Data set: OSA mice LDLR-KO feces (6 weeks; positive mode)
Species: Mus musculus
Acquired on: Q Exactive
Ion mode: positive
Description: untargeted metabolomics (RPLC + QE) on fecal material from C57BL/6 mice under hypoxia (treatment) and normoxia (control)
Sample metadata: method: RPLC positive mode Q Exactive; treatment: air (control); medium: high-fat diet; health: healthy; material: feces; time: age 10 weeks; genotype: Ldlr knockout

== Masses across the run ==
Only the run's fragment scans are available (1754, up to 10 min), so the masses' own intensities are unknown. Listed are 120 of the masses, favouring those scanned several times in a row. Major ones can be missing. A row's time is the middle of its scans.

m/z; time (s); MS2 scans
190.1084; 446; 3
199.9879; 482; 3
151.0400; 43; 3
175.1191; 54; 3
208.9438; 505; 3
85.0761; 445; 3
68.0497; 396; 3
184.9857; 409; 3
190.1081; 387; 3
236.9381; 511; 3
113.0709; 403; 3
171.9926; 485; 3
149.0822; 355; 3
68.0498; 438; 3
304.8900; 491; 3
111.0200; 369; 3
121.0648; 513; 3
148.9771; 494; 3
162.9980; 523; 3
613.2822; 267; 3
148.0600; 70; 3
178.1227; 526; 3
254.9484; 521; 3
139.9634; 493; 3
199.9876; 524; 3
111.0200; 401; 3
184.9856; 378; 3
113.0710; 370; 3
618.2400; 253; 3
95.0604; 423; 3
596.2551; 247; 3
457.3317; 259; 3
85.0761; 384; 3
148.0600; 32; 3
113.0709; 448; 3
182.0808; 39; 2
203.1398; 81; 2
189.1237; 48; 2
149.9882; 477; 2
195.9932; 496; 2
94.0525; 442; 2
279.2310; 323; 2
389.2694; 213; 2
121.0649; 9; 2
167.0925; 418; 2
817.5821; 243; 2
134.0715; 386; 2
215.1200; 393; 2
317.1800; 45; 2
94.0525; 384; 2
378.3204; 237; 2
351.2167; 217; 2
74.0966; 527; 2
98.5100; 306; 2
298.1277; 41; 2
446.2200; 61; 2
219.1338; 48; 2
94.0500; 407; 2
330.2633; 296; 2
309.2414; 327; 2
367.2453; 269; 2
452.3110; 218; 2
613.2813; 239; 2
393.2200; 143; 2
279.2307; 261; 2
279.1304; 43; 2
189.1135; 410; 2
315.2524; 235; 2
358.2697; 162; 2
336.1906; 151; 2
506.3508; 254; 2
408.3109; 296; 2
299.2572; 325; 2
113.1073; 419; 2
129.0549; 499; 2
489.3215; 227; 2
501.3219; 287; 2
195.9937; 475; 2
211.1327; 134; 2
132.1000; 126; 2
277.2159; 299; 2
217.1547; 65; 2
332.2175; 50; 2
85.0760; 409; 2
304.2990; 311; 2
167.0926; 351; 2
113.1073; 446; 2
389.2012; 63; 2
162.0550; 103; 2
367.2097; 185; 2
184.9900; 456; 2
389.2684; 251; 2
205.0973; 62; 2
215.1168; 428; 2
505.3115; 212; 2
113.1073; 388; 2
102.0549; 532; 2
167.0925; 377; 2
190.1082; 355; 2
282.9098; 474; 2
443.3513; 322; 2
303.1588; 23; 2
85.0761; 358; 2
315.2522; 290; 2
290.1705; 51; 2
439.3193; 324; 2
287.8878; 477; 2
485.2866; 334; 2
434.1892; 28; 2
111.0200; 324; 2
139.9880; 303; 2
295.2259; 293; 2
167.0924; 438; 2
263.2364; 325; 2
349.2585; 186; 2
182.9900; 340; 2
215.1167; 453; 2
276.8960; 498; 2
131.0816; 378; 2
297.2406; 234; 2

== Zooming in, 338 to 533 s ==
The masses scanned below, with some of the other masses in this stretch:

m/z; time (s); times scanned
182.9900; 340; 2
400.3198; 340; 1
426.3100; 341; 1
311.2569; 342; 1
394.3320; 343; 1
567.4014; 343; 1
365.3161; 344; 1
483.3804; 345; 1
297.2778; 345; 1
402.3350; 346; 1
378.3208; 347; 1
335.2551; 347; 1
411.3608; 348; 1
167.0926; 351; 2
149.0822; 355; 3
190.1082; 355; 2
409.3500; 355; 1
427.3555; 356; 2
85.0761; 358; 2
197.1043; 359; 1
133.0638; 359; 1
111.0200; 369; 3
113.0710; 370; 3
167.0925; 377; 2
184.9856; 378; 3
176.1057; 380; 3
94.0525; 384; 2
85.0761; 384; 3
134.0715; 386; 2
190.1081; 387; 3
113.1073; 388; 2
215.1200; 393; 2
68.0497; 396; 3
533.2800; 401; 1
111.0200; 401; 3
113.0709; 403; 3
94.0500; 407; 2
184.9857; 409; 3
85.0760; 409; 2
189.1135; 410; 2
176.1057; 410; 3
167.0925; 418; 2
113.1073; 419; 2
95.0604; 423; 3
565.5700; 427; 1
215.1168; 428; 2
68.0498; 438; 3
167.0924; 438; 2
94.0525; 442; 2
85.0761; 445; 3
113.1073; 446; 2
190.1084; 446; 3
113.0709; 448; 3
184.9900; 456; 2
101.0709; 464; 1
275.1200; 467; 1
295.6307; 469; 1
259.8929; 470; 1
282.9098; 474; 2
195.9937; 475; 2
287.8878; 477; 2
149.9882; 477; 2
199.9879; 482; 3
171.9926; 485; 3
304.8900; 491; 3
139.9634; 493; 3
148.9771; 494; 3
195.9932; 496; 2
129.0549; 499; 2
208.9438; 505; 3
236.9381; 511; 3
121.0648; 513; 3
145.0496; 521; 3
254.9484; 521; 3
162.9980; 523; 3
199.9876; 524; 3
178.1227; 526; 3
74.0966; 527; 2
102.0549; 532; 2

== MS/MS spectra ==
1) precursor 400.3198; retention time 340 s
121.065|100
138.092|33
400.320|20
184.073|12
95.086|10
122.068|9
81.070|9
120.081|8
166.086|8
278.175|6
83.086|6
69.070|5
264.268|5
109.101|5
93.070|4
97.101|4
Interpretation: [M+H]+ of C26H41NO2. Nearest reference: FA 18:2 amide of tyramine; the fit is partial.
Assigned peaks: 69.070: C5H9+; 81.070: C6H9+; 83.086: C6H11+; 93.070: C7H9+; 95.086: C7H11+; 97.101: C7H13+; 109.101: C8H13+; 121.065: C8H9O+; 138.092: C8H12NO+; 264.268: C18H34N+; 400.320: C26H42NO2+ precursor

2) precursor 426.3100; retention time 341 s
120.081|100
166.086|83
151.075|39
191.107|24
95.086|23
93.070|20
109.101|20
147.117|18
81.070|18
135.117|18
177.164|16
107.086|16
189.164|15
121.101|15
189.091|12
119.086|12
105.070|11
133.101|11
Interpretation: Small ions: 147.117 C11H15+, 135.117 C10H15+, 133.101 C10H13+, 121.101 C9H13+, 120.081 C8H10N+, 119.086 C9H11+, 109.101 C8H13+, 107.086 C8H11+, 105.070 C8H9+, 95.086 C7H11+, 93.070 C7H9+, 81.070 C6H9+. Candidate ion formulas, none certain: C26H40N3O2+, score 0.11. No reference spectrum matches.

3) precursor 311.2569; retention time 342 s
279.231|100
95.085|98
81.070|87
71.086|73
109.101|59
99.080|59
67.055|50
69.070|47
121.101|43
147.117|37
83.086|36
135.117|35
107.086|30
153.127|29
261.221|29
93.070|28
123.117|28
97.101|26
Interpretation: Ion formula C19H35O3+; adduct and structure open. Class: Fatty Acyls.
Assigned peaks: 67.055: C5H7+; 69.070: C5H9+; 71.086: C5H11+; 81.070: C6H9+; 83.086: C6H11+; 93.070: C7H9+; 95.085: C7H11+; 97.101: C7H13+; 99.080: C6H11O+; 107.086: C8H11+; 109.101: C8H13+; 121.101: C9H13+; 123.117: C9H15+; 135.117: C10H15+; 147.117: C11H15+; 153.127: C10H17O+; 261.221: C18H29O+; 279.231: C18H31O2+ loss of CH4O

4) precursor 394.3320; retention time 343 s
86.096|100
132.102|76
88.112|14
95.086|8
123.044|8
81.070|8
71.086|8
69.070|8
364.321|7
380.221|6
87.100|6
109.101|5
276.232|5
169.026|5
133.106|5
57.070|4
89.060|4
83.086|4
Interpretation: Level 3: C24H43NO3 | [M+H]+ | FA 18:2 amide of leucine or isomer.
Assigned peaks: 57.070: C4H9+; 69.070: C5H9+; 71.086: C5H11+; 81.070: C6H9+; 83.086: C6H11+; 86.096: C5H12N+; 88.112: C5H14N+; 95.086: C7H11+; 109.101: C8H13+; 132.102: C6H14NO2+

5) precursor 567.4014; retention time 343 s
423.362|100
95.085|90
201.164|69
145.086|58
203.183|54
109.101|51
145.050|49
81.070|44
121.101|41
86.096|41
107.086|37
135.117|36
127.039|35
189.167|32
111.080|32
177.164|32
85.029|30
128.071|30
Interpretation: Small ions: 135.117 C10H15+, 121.101 C9H13+, 109.101 C8H13+, 107.086 C8H11+, 95.085 C7H11+, 86.096 C5H12N+, 85.029 C4H5O2+, 81.070 C6H9+. Candidate ion formulas, none certain: C31H55N2O7+, score 0.11. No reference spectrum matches.

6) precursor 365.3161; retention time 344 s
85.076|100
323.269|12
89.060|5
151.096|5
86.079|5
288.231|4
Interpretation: Ion formula C22H41N2O2+; adduct and structure open.
Assigned peaks: 85.076: C4H9N2+; 288.231: C19H30NO+; 323.269: C19H35N2O2+ loss of C3H6

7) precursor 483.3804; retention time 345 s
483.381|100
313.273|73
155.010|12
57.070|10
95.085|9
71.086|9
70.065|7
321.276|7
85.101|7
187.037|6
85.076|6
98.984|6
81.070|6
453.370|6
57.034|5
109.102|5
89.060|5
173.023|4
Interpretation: Tentative composition C30H52NaO3+. This spectrum alone may not be enough to confirm it.
Assigned peaks: 57.034: C3H5O+; 57.070: C4H9+; 71.086: C5H11+; 81.070: C6H9+; 85.101: C6H13+; 95.085: C7H11+; 109.102: C8H13+; 187.037: C9H8NaO3+; 313.273: C19H37O3+; 453.370: C29H50NaO2+ loss of CH2O; 483.381: C30H52NaO3+ precursor

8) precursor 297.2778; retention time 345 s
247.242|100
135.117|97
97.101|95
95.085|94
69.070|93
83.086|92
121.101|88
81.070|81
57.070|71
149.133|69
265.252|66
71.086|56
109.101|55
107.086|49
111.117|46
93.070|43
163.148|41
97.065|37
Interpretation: Likely formula C19H36O2 ([M+H]+, ion C19H37O2+).
Assigned peaks: 57.070: C4H9+; 69.070: C5H9+; 71.086: C5H11+; 81.070: C6H9+; 83.086: C6H11+; 93.070: C7H9+; 95.085: C7H11+; 97.065: C6H9O+; 97.101: C7H13+; 107.086: C8H11+; 109.101: C8H13+; 111.117: C8H15+; 121.101: C9H13+; 135.117: C10H15+; 149.133: C11H17+; 163.148: C12H19+; 247.242: C18H31+; 265.252: C18H33O+ loss of CH4O

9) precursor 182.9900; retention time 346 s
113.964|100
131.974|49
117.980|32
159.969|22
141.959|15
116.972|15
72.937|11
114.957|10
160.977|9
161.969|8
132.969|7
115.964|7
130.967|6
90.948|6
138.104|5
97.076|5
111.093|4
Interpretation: Reads as inorganic or metal-containing ion.

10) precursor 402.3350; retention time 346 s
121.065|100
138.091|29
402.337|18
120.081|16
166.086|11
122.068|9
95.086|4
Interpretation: Likely formula C26H43NO2 ([M+H]+, ion C26H44NO2+). Class: Phenols.
Assigned peaks: 95.086: C7H11+; 120.081: C8H10N+; 121.065: C8H9O+; 138.091: C8H12NO+; 166.086: C9H12NO2+; 402.337: C26H44NO2+ precursor

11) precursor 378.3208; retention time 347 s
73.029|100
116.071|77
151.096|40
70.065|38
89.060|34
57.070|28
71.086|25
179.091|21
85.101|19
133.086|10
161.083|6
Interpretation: Ion formula C20H44NO5+; adduct and structure open.
Assigned peaks: 57.070: C4H9+; 71.086: C5H11+; 73.029: C3H5O2+; 85.101: C6H13+; 151.096: C6H15O4+; 179.091: C7H15O5+

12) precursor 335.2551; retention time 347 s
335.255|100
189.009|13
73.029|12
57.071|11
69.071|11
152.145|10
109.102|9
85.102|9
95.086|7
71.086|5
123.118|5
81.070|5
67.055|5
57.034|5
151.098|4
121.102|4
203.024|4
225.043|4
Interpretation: Small ions: 123.118 C9H15+, 121.102 C9H13+, 109.102 C8H13+, 95.086 C7H11+, 85.102 C6H13+, 81.070 C6H9+, 73.029 C3H5O2+, 71.086 C5H11+, 69.071 C5H9+, 67.055 C5H7+, 57.071 C4H9+, 57.034 C3H5O+. No formula scored well. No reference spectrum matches.

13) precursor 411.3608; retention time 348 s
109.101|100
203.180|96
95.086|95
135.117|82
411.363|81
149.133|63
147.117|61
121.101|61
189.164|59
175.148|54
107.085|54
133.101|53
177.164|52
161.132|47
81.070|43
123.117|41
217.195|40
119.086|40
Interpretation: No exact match. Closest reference: Beta-Boswellic acid, CC1CCC2(C)CCC3(C)C(=CCC4C5(C)CCC(O)C(C)(C(=O)O)C5CCC43C)C2C1C ([M+H-H2O]+ 439.3571), shifted by -27.9949 (-CO). That gives C29H47O+. The formula is firmer than the structure.
Assigned peaks: 81.070: C6H9+; 95.086: C7H11+; 107.085: C8H11+; 109.101: C8H13+; 119.086: C9H11+; 121.101: C9H13+; 123.117: C9H15+; 133.101: C10H13+; 135.117: C10H15+; 147.117: C11H15+; 149.133: C11H17+; 161.132: C12H17+; 175.148: C13H19+; 177.164: C13H21+; 189.164: C14H21+; 203.180: C15H23+; 217.195: C16H25+; 411.363: C29H47O+ precursor

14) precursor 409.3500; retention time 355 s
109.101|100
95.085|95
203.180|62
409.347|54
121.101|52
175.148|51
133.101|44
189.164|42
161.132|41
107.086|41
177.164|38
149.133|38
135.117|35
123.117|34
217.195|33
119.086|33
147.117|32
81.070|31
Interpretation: Ion formula C29H45O+; adduct and structure open.
Assigned peaks: 81.070: C6H9+; 95.085: C7H11+; 107.086: C8H11+; 109.101: C8H13+; 119.086: C9H11+; 121.101: C9H13+; 123.117: C9H15+; 133.101: C10H13+; 135.117: C10H15+; 147.117: C11H15+; 149.133: C11H17+; 161.132: C12H17+; 175.148: C13H19+; 177.164: C13H21+; 189.164: C14H21+; 203.180: C15H23+; 217.195: C16H25+; 409.347: C29H45O+ precursor
Chance of each structure for C29H44O [M+H]+: 24-Norursa-3,12-dien-11-one, CC1=CCCC2(C)C1CCC1(C)C2C(=O)C=C2C3C(C)C(C)CCC3(C)CCC21C 16%; CC1(C)CCC2=C(C1)C1=CCC3C4(C)CCC(=O)C(C)(C)C4CCC3(C)C1(C)CC2 (in silico) 3%; none of these 81%

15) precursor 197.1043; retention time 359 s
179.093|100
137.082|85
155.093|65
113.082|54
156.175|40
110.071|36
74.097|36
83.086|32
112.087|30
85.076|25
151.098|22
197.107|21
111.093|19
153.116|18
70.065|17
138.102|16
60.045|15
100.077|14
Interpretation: Likely formula C8H12N4O2 ([M+H]+, ion C8H13N4O2+).
Assigned peaks: 60.045: C2H6NO+; 70.065: C4H8N+; 83.086: C6H11+; 85.076: C4H9N2+; 100.077: C5H10NO+ loss of C3H3N3O; 110.071: C5H8N3+ loss of C3H5NO2; 111.093: C6H11N2+ loss of C2H2N2O2; 112.087: C5H10N3+ loss of C3H3NO2; 113.082: C4H9N4+ loss of C4H4O2; 137.082: C6H9N4+ loss of C2H4O2; 138.102: C7H12N3+ loss of CHNO2; 151.098: C7H11N4+ loss of CH2O2; 155.093: C6H11N4O+ loss of C2H2O; 179.093: C8H11N4O+ loss of H2O

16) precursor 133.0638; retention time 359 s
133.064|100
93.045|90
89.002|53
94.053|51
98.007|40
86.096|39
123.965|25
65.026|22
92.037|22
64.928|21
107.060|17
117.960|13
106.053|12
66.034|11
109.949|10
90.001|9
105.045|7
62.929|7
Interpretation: Mass differences fit HCN to 106.053. Small ions: 86.096 C5H12N+, 66.034 C4H4N+. No formula scored well. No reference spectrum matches.

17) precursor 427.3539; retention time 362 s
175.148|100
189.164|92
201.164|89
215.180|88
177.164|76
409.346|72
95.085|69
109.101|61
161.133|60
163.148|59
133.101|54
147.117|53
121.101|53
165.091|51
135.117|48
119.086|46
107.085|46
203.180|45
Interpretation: Ion formula C29H47O2+; adduct and structure open.
Assigned peaks: 95.085: C7H11+; 107.085: C8H11+; 109.101: C8H13+; 119.086: C9H11+; 121.101: C9H13+; 133.101: C10H13+; 135.117: C10H15+; 147.117: C11H15+; 161.133: C12H17+; 163.148: C12H19+; 165.091: C10H13O2+; 175.148: C13H19+; 177.164: C13H21+; 189.164: C14H21+; 201.164: C15H21+; 203.180: C15H23+; 215.180: C16H23+; 409.346: C29H45O+ loss of H2O

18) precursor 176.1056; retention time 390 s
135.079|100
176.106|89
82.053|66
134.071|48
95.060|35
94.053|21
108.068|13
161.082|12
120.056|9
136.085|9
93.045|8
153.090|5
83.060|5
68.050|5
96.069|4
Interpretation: Ion formula C9H15NNaO+; adduct and structure open. This ion alone may not settle the call.
Assigned peaks: 68.050: C4H6N+; 176.106: C9H15NNaO+ precursor

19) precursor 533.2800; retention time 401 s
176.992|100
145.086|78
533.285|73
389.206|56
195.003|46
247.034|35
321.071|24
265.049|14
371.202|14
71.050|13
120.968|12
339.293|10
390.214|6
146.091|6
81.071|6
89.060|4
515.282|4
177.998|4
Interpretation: Tentative composition C24H47NaO9P+.
Assigned peaks: 71.050: C4H7O+; 81.071: C6H9+; 89.060: C4H9O2+; 120.968: C2H2O4P+; 145.086: C7H13O3+; 176.992: C3H7NaO5P+; 195.003: C3H9NaO6P+; 247.034: C7H13NaO6P+; 321.071: C10H19NaO8P+; 533.285: C24H47NaO9P+ precursor

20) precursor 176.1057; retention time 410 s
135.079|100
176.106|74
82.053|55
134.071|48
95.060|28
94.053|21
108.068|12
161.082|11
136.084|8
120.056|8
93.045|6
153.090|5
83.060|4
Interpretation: Ion formula C9H15NNaO+; adduct and structure open. This ion alone may not settle the call.

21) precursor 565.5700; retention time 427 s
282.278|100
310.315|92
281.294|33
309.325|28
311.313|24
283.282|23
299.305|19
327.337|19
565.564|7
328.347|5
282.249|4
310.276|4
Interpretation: [M+H]+ of C36H72N2O2; probably N-[2-(hexadecanoylamino)ethyl]octadecanamide, CCCCCCCCCCCCCCCCCC(=O)NCCNC(=O)CCCCCCCCCCCCCCC or a near isomer. Class: Fatty Acyls.
Assigned peaks: 281.294: C18H37N2+; 282.278: C18H36NO+; 299.305: C18H39N2O+; 309.325: C20H41N2+; 310.276: C19H36NO2+; 327.337: C20H43N2O+; 565.564: C36H73N2O2+ precursor

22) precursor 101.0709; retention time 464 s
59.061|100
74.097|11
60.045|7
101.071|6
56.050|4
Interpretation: Likely formula C4H8N2O ([M+H]+, ion C4H9N2O+). Class: Carboxylic acids and derivatives.
Assigned peaks: 56.050: C3H6N+ loss of CH3NO; 59.061: C2H7N2+ loss of C2H2O; 60.045: C2H6NO+ loss of C2H3N; 101.071: C4H9N2O+ precursor
Chance of each structure for C4H8N2O [M+H]+: N-(1-aminoethylidene)acetamide, CC(=O)N=C(C)N 10%; N-(methyliminomethyl)acetamide, CN=CNC(C)=O 5%; none of these 85%

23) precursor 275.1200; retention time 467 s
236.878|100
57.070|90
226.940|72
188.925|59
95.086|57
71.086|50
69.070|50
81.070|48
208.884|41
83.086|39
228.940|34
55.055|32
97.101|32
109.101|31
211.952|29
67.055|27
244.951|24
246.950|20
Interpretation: Small ions: 109.101 C8H13+, 97.101 C7H13+, 95.086 C7H11+, 83.086 C6H11+, 81.070 C6H9+, 71.086 C5H11+, 69.070 C5H9+, 67.055 C5H7+, 57.070 C4H9+, 55.055 C4H7+. No formula scored well. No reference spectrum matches.

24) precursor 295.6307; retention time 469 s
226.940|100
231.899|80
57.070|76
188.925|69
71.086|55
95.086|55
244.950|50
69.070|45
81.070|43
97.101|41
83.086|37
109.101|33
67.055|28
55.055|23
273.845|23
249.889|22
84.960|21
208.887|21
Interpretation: Small ions: 95.086 C7H11+, 83.086 C6H11+, 81.070 C6H9+, 71.086 C5H11+, 69.070 C5H9+, 67.055 C5H7+, 57.070 C4H9+, 55.055 C4H7+. No formula scored well. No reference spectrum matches.

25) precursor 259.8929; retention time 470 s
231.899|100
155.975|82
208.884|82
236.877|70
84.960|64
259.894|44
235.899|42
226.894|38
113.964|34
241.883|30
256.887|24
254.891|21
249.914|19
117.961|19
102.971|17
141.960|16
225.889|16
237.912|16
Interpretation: Reads as inorganic or metal-containing ion.

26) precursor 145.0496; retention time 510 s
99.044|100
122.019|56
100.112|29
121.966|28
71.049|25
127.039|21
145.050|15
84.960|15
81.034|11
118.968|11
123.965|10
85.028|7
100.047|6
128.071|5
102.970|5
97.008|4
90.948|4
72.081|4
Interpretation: Ion formula C6H9O4+; adduct and structure open.
Assigned peaks: 71.049: C4H7O+ loss of C2H2O3; 81.034: C5H5O+ loss of CH2O2 + H2O; 85.028: C4H5O2+ loss of C2H4O2; 99.044: C5H7O2+ loss of CH2O2; 127.039: C6H7O3+ loss of H2O; 145.050: C6H9O4+ precursor

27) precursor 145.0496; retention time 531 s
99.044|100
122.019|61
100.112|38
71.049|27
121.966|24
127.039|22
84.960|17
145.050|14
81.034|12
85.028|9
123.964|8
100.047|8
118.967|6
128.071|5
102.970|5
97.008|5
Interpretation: Ion formula C6H9O4+; adduct and structure open.
Assigned peaks: 71.049: C4H7O+ loss of C2H2O3; 81.034: C5H5O+ loss of CH2O2 + H2O; 85.028: C4H5O2+ loss of C2H4O2; 99.044: C5H7O2+ loss of CH2O2; 127.039: C6H7O3+ loss of H2O; 145.050: C6H9O4+ precursor

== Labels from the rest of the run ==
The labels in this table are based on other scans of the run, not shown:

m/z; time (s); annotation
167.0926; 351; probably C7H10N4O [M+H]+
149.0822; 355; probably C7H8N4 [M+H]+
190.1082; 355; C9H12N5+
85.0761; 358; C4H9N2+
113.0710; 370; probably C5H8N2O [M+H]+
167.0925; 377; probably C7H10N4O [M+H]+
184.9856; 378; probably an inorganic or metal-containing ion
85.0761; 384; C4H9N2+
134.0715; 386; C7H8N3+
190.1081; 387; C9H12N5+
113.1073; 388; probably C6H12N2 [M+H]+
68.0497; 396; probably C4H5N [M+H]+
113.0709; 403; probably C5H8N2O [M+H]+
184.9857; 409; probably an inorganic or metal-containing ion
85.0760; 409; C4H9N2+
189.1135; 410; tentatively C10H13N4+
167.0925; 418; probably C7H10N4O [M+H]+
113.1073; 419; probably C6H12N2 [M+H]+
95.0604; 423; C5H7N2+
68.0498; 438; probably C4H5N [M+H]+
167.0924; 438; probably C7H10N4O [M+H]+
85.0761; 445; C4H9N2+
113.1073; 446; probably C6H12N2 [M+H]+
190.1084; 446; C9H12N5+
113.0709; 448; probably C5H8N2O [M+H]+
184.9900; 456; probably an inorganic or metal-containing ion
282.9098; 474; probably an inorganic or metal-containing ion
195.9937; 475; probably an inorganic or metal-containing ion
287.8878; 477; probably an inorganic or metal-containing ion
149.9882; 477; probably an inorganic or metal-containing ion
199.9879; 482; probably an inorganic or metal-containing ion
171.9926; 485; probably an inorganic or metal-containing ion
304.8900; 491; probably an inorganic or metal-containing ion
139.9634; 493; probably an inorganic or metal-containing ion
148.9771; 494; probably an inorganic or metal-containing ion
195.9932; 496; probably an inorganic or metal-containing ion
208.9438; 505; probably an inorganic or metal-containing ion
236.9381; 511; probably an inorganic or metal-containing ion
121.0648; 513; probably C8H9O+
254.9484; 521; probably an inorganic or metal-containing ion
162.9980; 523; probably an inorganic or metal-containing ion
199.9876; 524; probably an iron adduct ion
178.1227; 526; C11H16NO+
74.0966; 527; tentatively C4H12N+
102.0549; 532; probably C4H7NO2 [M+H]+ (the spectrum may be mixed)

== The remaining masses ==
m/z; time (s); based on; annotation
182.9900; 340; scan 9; probably an inorganic or metal-containing ion
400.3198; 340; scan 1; tentatively FA 18:2 amide of tyramine or an isomer, C26H41NO2 [M+H]+
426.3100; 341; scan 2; unassigned
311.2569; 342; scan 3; C19H35O3+
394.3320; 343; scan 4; tentatively FA 18:2 amide of leucine or an isomer, C24H43NO3 [M+H]+
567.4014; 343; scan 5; unassigned
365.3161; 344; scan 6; C22H41N2O2+
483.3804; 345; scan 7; tentatively C30H52NaO3+
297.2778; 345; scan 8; probably C19H36O2 [M+H]+
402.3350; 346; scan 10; probably C26H43NO2 [M+H]+
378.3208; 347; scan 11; C20H44NO5+
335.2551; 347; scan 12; unassigned
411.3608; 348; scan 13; C29H47O+
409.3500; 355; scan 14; C29H45O+
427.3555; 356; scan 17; C29H47O2+
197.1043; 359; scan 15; probably C8H12N4O2 [M+H]+
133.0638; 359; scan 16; unassigned
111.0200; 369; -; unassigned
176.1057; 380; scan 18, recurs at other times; probably C9H15NNaO+ (perhaps background, or a peak's tail)
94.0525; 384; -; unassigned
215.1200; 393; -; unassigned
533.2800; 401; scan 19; tentatively C24H47NaO9P+
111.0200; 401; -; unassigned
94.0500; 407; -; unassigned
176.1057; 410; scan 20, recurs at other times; probably C9H15NNaO+ (perhaps background, or a peak's tail)
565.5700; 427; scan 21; likely N-[2-(hexadecanoylamino)ethyl]octadecanamide or an isomer, C36H72N2O2 [M+H]+, usually a lab contaminant
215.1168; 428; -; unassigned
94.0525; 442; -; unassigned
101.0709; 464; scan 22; probably C4H8N2O [M+H]+
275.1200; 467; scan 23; unassigned
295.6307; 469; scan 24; unassigned
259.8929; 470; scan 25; probably an inorganic or metal-containing ion
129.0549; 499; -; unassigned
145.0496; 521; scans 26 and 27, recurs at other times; C6H9O4+ (perhaps background, or a peak's tail)